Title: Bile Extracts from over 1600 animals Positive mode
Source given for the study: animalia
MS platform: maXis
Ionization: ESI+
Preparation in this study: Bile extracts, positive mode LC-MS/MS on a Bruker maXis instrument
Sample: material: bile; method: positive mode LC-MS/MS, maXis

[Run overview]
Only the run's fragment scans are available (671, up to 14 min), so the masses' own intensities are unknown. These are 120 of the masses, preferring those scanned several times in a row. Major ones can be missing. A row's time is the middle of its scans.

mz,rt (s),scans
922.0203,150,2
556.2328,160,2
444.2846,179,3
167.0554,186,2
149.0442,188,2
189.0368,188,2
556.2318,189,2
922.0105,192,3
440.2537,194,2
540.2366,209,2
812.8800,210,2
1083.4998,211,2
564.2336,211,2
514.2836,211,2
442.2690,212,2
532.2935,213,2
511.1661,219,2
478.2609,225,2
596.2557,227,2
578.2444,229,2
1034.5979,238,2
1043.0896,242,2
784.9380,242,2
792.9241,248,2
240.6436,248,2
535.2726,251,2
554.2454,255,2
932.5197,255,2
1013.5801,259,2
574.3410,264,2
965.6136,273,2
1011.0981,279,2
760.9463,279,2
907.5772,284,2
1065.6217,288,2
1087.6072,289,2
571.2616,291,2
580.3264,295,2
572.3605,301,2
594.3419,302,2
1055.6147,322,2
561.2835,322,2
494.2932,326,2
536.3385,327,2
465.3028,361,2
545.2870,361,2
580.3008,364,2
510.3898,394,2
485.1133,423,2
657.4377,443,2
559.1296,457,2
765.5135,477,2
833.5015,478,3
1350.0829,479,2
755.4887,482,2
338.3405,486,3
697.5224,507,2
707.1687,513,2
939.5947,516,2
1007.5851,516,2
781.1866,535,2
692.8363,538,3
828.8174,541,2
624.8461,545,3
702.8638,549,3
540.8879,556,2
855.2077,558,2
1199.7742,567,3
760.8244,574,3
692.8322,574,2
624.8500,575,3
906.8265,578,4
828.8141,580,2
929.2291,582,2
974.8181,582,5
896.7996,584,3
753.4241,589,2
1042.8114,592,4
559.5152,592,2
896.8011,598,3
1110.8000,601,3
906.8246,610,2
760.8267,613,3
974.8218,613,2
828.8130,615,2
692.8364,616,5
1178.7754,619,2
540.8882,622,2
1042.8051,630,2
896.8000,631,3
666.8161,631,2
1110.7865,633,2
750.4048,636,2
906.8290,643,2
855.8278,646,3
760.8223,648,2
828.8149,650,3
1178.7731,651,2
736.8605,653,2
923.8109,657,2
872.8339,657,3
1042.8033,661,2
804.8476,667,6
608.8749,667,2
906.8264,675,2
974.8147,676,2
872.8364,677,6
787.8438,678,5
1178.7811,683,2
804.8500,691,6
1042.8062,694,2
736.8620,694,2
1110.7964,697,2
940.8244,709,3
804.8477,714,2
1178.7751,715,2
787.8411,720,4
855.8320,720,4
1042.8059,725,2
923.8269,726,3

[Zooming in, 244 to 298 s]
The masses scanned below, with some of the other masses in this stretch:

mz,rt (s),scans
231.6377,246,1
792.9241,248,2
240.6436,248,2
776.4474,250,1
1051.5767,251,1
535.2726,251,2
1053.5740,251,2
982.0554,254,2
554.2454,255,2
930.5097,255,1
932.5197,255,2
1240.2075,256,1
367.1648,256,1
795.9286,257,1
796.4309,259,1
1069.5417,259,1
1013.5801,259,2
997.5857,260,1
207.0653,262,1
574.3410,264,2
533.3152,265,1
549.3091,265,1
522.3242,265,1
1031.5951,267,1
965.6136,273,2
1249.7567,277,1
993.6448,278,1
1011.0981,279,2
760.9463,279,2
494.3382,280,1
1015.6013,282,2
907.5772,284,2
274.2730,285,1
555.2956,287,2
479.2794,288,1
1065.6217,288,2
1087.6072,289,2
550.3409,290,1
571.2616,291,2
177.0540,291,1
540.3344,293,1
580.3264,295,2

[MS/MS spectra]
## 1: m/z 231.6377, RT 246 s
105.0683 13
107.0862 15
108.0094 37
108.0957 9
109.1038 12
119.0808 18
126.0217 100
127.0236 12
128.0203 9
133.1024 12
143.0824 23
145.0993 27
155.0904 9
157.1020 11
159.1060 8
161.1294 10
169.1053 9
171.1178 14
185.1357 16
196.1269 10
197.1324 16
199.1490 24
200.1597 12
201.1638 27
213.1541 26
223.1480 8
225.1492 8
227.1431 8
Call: No formula scored well. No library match.

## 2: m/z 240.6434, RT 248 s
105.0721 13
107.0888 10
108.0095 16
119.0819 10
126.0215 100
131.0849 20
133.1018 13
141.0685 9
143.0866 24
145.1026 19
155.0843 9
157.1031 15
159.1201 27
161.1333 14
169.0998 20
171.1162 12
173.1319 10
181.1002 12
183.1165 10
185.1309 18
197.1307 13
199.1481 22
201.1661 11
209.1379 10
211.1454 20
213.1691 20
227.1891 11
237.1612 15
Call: No formula scored well. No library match.

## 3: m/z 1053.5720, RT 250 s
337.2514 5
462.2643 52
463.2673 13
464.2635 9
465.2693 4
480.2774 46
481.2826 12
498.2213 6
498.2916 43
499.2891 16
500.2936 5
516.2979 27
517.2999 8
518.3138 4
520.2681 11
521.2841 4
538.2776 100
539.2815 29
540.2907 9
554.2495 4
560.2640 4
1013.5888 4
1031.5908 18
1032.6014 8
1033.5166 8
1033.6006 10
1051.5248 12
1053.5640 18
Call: Ion formula C52H90N2NaO14S2+; adduct and structure open.

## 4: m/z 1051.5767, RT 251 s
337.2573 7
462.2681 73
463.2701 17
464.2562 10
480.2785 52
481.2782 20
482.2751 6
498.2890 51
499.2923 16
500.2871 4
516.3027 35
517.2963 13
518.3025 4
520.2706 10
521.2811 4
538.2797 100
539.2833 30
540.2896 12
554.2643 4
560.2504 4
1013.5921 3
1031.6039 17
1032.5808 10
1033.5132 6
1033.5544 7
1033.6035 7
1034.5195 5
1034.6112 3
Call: Best ion formula, uncertain: C54H89N2O14P2+. The call may need more than this one scan. Estimated probability 0.62.
Peaks:
337.2573: C17H37O6+

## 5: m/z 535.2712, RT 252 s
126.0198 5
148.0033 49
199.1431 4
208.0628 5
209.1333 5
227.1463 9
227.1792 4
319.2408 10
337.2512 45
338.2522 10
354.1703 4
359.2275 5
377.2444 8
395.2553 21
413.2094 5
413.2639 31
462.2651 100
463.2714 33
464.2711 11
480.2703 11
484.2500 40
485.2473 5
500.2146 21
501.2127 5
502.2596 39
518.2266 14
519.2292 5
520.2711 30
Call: Best ion formula, uncertain: C27H44NaO7S+. This ion alone may not settle the call. Estimated probability 0.64.
Peaks:
227.1463: C13H23OS+

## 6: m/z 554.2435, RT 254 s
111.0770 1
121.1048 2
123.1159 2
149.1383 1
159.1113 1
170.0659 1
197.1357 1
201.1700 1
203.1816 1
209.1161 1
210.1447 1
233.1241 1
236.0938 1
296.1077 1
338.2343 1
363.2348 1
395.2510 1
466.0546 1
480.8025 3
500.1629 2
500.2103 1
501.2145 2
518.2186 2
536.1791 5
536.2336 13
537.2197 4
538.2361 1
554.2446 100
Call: Mass differences fit H2O to 536.2336, 2 H2O to 518.2186, 3 H2O to 500.2103. Low-mass fragments fit 149.1383 C5H17N4O+. No formula scored well. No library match.

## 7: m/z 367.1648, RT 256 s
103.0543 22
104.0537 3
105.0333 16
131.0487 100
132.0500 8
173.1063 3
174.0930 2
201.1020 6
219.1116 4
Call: Ion C21H23N2O4+, likely [M+H]+ of C21H22N2O4; structure open. This scan alone may not settle the call. Estimated probability 0.89.
Chance of each structure:
O=C(C=Cc1ccccc1)NCCCC(NC(=O)c1ccccc1)C(=O)O as [M+H]+ (in silico): 0.12
Cinmetacin, COc1ccc2c(c1)c(CC(=O)O)c(C)n2C(=O)C=Cc1ccccc1 as [M+NH4]+: 0.08
O=C(C=Cc1ccccc1)NC(CCCNC(=O)c1ccccc1)C(=O)O as [M+H]+ (in silico): 0.03
not listed: 0.77
Peaks:
201.1020: C12H13N2O+
131.0487: C9H7O+
105.0333: C7H5O+
103.0543: C8H7+

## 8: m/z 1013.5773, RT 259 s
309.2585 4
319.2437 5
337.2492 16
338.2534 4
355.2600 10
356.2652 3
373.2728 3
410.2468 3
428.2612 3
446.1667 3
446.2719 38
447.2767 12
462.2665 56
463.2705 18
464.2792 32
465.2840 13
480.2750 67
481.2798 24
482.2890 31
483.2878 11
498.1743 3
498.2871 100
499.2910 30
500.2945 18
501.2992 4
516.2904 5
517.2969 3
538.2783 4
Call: Best ion formula, uncertain: C52H89N2O13S2+. This ion alone may not settle the call. Estimated probability 0.76.
Peaks:
319.2437: C21H35S+

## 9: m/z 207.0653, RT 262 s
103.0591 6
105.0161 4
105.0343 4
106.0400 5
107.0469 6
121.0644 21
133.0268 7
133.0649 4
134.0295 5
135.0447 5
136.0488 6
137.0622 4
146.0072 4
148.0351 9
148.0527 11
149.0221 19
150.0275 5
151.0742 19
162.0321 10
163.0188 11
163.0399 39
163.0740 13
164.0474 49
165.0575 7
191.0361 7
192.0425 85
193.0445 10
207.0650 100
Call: [M+H]+ of C11H10O4, probably Citropten, COc1cc(OC)c2ccc(=O)oc2c1. Estimated probability 0.79. Likely class: Coumarins and derivatives.
Chance of each structure for C11H10O4 [M+H]+:
Citropten, COc1cc(OC)c2ccc(=O)oc2c1: 0.79
not listed: 0.21
Peaks:
207.0650: C11H11O4+ precursor
163.0740: C10H11O2+ loss of CO2
151.0742: C9H11O2+ loss of C2O2
149.0221: C8H5O3+ loss of C3H6O
135.0447: C8H7O2+ loss of C3H4O2
133.0649: C9H9O+ loss of C2H2O3
133.0268: C8H5O2+ loss of C3H6O2
121.0644: C8H9O+ loss of C3H2O3
105.0343: C7H5O+

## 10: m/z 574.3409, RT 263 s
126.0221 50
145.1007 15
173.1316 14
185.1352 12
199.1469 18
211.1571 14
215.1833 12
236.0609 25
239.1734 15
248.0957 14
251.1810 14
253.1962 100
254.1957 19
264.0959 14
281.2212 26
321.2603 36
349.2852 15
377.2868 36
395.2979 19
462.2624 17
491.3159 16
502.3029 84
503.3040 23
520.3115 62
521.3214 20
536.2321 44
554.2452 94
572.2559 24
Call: Likely CC(CCC(O)C(C)C(=O)NCCS(=O)(=O)O)C1CCC2C3C(O)CC4CC(O)CCC4(C)C3CC(O)C12C or a close isomer (C29H51NO8S, [M+H]+). Estimated probability 0.76. Likely class: Steroids and steroid derivatives.
Chance of each structure for C29H51NO8S [M+H]+:
CC(CCC(O)C(C)C(=O)NCCS(=O)(=O)O)C1CCC2C3C(O)CC4CC(O)CCC4(C)C3CC(O)C12C: 0.18
not listed: 0.82
Peaks:
520.3115: C29H46NO5S+ loss of 3 H2O
349.2852: C26H37+
251.1810: C16H27S+
248.0957: C10H18NO4S+
215.1833: C13H27S+
199.1469: C15H19+
185.1352: C11H21S+
173.1316: C13H17+
145.1007: C11H13+
126.0221: C2H8NO3S+

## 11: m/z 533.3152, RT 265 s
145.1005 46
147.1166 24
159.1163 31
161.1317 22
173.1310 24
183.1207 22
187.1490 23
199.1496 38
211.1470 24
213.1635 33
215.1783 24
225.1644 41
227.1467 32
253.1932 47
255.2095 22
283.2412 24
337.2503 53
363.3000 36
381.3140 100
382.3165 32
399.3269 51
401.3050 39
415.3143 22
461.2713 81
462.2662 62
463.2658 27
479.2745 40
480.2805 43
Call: Ion C27H49O8S+, likely [M+H]+ of C27H48O8S; structure open. Estimated probability 0.92. Likely class: Steroids and steroid derivatives.
Peaks:
461.2713: C27H41O4S+
399.3269: C24H47O2S+
337.2503: C24H33O+
283.2412: C21H31+
255.2095: C19H27+
253.1932: C19H25+
227.1467: C13H23OS+
225.1644: C17H21+
215.1783: C16H23+
213.1635: C16H21+
211.1470: C16H19+
199.1496: C12H23S+
187.1490: C14H19+
183.1207: C11H19S+
173.1310: C13H17+
161.1317: C12H17+
159.1163: C12H15+
147.1166: C11H15+
145.1005: C11H13+

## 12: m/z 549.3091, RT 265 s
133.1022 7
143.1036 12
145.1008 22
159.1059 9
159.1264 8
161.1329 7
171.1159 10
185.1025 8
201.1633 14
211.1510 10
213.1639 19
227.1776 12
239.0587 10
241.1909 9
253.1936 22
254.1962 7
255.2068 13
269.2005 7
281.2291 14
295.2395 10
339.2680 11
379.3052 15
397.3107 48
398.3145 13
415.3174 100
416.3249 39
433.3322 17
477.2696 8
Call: Ion C27H49O9S+, likely [M+H]+ of C27H48O9S; structure open. Estimated probability 0.94. Likely class: Steroids and steroid derivatives.
Peaks:
433.3322: C24H49O4S+
397.3107: C24H45O2S+
379.3052: C20H43O6+
295.2395: C22H31+
281.2291: C18H33S+
253.1936: C19H25+
239.0587: C8H15O6S+
227.1776: C17H23+
213.1639: C16H21+
211.1510: C13H23S+
201.1633: C15H21+
171.1159: C13H15+
161.1329: C12H17+
145.1008: C11H13+

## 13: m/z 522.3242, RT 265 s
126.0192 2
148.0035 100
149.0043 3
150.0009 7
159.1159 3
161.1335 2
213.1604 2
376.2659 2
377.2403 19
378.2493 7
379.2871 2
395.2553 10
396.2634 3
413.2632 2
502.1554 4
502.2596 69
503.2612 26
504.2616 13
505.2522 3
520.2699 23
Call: Ion formula C29H48NO5S+; adduct and structure open. This scan alone may not settle the call. Much of the strong signal is not assigned to this ion.

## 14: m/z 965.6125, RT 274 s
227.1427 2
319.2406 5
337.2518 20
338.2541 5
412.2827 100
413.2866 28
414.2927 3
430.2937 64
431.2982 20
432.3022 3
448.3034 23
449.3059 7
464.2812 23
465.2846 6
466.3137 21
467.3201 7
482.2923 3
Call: Best ion formula, uncertain: C53H86N2NaO12+. This ion alone may not settle the call. Estimated probability 0.52.

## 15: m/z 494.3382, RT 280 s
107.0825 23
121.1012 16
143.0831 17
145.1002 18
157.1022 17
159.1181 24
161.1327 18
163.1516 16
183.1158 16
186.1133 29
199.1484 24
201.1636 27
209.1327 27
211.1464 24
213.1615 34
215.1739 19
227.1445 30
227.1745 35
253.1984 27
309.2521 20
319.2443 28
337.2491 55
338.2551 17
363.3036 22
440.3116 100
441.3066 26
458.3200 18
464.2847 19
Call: Low-mass fragments fit 161.1327 C12H17+, 121.1012 C9H13+. No formula scored well. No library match.

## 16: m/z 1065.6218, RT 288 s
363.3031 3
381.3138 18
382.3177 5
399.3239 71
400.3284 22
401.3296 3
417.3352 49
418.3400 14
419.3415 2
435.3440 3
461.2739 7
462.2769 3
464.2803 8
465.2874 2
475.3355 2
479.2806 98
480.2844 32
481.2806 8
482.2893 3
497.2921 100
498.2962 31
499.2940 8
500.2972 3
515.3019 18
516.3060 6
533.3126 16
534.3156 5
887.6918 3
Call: Ion formula C54H97O16S2+; adduct and structure open. Estimated probability 1.00. Likely class: Steroids and steroid derivatives.
Chance of each structure for C27H48O8S [2M+H]+:
5b-Cyprinol sulfate, CC(CCCC(CO)COS(=O)(=O)O)C1CCC2C3C(O)CC4CC(O)CCC4(C)C3CC(O)C12C: 0.24
CC(CCCC(CO)COS(=O)(=O)O)C1CCC2C3C(O)CC4CC(O)CCC4(C)C3C(O)CC12C: 0.07
CC(CCCC(C)(O)COS(=O)(=O)O)C1CCC2C3C(O)CC4CC(O)CCC4(C)C3CC(O)C12C: 0.03
not listed: 0.66
Peaks:
399.3239: C27H43O2+
381.3138: C27H41O+

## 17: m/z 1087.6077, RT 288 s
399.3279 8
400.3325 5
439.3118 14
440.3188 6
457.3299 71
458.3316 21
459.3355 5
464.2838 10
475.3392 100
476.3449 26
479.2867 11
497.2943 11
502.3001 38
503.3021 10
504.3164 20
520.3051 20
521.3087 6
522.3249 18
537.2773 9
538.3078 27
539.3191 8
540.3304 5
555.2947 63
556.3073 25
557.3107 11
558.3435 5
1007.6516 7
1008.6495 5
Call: Ion formula C54H96NaO16S2+; adduct and structure open. Estimated probability 1.00. Likely class: Steroids and steroid derivatives.
Peaks:
399.3279: C24H47O2S+

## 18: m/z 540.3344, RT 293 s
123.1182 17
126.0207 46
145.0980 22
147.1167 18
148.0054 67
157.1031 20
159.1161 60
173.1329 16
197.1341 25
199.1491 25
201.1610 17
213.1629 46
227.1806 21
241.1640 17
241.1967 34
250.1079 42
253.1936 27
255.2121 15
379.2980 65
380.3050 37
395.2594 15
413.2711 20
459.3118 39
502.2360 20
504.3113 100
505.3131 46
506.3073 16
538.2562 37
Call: Ion formula C29H50NO6S+; adduct and structure open. Estimated probability 0.97. Likely class: Steroids and steroid derivatives.
Peaks:
504.3113: C29H46NO4S+ loss of 2 H2O
413.2711: C23H41O4S+
379.2980: C27H39O+
255.2121: C16H31S+
253.1936: C19H25+
241.1967: C15H29S+
227.1806: C14H27S+
213.1629: C16H21+
197.1341: C12H21S+
173.1329: C13H17+
159.1161: C12H15+
157.1031: C9H17S+
148.0054: C4H6NO3S+
147.1167: C11H15+
126.0207: C2H8NO3S+

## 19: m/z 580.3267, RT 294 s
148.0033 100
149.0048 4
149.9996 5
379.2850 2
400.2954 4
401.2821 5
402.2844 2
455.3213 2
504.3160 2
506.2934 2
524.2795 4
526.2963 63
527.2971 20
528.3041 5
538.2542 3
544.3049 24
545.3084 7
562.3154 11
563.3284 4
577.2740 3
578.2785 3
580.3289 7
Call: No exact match. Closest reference: (((3a,7a,14a)-3,7,14-trihydroxy-24-oxocholan-24-yl)amino)ethanesulfonic acid, CC(CCC(=O)NCCS(=O)(=O)O)C1CCC2(O)C3C(O)CC4CC(O)CCC4(C)C3CCC12C ([M+Na]+ 538.2809), shifted by +42.0470 (+C3H6). Ion C29H51NNaO7S+, neutral C29H51NO7S. The formula is firmer than the structure.
Peaks:
580.3289: C29H51NNaO7S+ precursor
562.3154: C29H49NNaO6S+ loss of H2O
504.3160: C29H46NO4S+

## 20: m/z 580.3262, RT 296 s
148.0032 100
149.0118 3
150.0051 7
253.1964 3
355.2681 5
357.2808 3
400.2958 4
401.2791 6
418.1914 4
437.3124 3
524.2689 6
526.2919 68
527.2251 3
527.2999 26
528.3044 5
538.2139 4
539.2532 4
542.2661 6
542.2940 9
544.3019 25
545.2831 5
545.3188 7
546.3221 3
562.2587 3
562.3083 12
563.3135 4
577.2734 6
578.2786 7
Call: Ion C29H51NNaO7S+, likely [M+Na]+ of C29H51NO7S; structure open. Estimated probability 0.92. Likely class: Steroids and steroid derivatives.

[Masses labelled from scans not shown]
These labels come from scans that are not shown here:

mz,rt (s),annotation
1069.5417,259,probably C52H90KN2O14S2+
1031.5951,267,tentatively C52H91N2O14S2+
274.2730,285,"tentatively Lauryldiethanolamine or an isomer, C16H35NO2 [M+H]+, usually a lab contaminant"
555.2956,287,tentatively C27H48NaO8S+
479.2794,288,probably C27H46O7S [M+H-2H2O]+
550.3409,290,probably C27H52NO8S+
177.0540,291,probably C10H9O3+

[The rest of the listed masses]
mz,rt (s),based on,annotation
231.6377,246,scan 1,unknown
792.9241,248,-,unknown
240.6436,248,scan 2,unknown
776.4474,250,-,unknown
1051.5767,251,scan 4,tentatively C54H89N2O14P2+
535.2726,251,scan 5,tentatively C27H44NaO7S+
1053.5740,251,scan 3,probably C52H90N2NaO14S2+
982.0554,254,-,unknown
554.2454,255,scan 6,unknown
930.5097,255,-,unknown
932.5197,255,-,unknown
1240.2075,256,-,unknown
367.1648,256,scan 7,probably C21H22N2O4 [M+H]+
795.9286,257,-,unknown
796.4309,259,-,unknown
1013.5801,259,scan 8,tentatively C52H89N2O13S2+
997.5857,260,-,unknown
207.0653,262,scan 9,"likely Citropten, C11H10O4 [M+H]+"
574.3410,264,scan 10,"likely CC(CCC(O)C(C)C(=O)NCCS(=O)(=O)O)C1CCC2C3C(O)CC4CC(O)CCC4(C)C3CC(O)C12C or an isomer, C29H51NO8S [M+H]+"
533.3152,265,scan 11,probably C27H48O8S [M+H]+
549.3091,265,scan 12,probably C27H48O9S [M+H]+
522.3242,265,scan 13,probably C29H48NO5S+ (the spectrum may be mixed)
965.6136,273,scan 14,tentatively C53H86N2NaO12+
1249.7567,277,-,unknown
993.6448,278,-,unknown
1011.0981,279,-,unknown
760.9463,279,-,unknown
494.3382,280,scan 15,unknown
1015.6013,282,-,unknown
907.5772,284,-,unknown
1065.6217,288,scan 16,C54H97O16S2+
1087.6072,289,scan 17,C54H96NaO16S2+
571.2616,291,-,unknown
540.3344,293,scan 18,C29H50NO6S+
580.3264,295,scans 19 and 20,probably C29H51NO7S [M+Na]+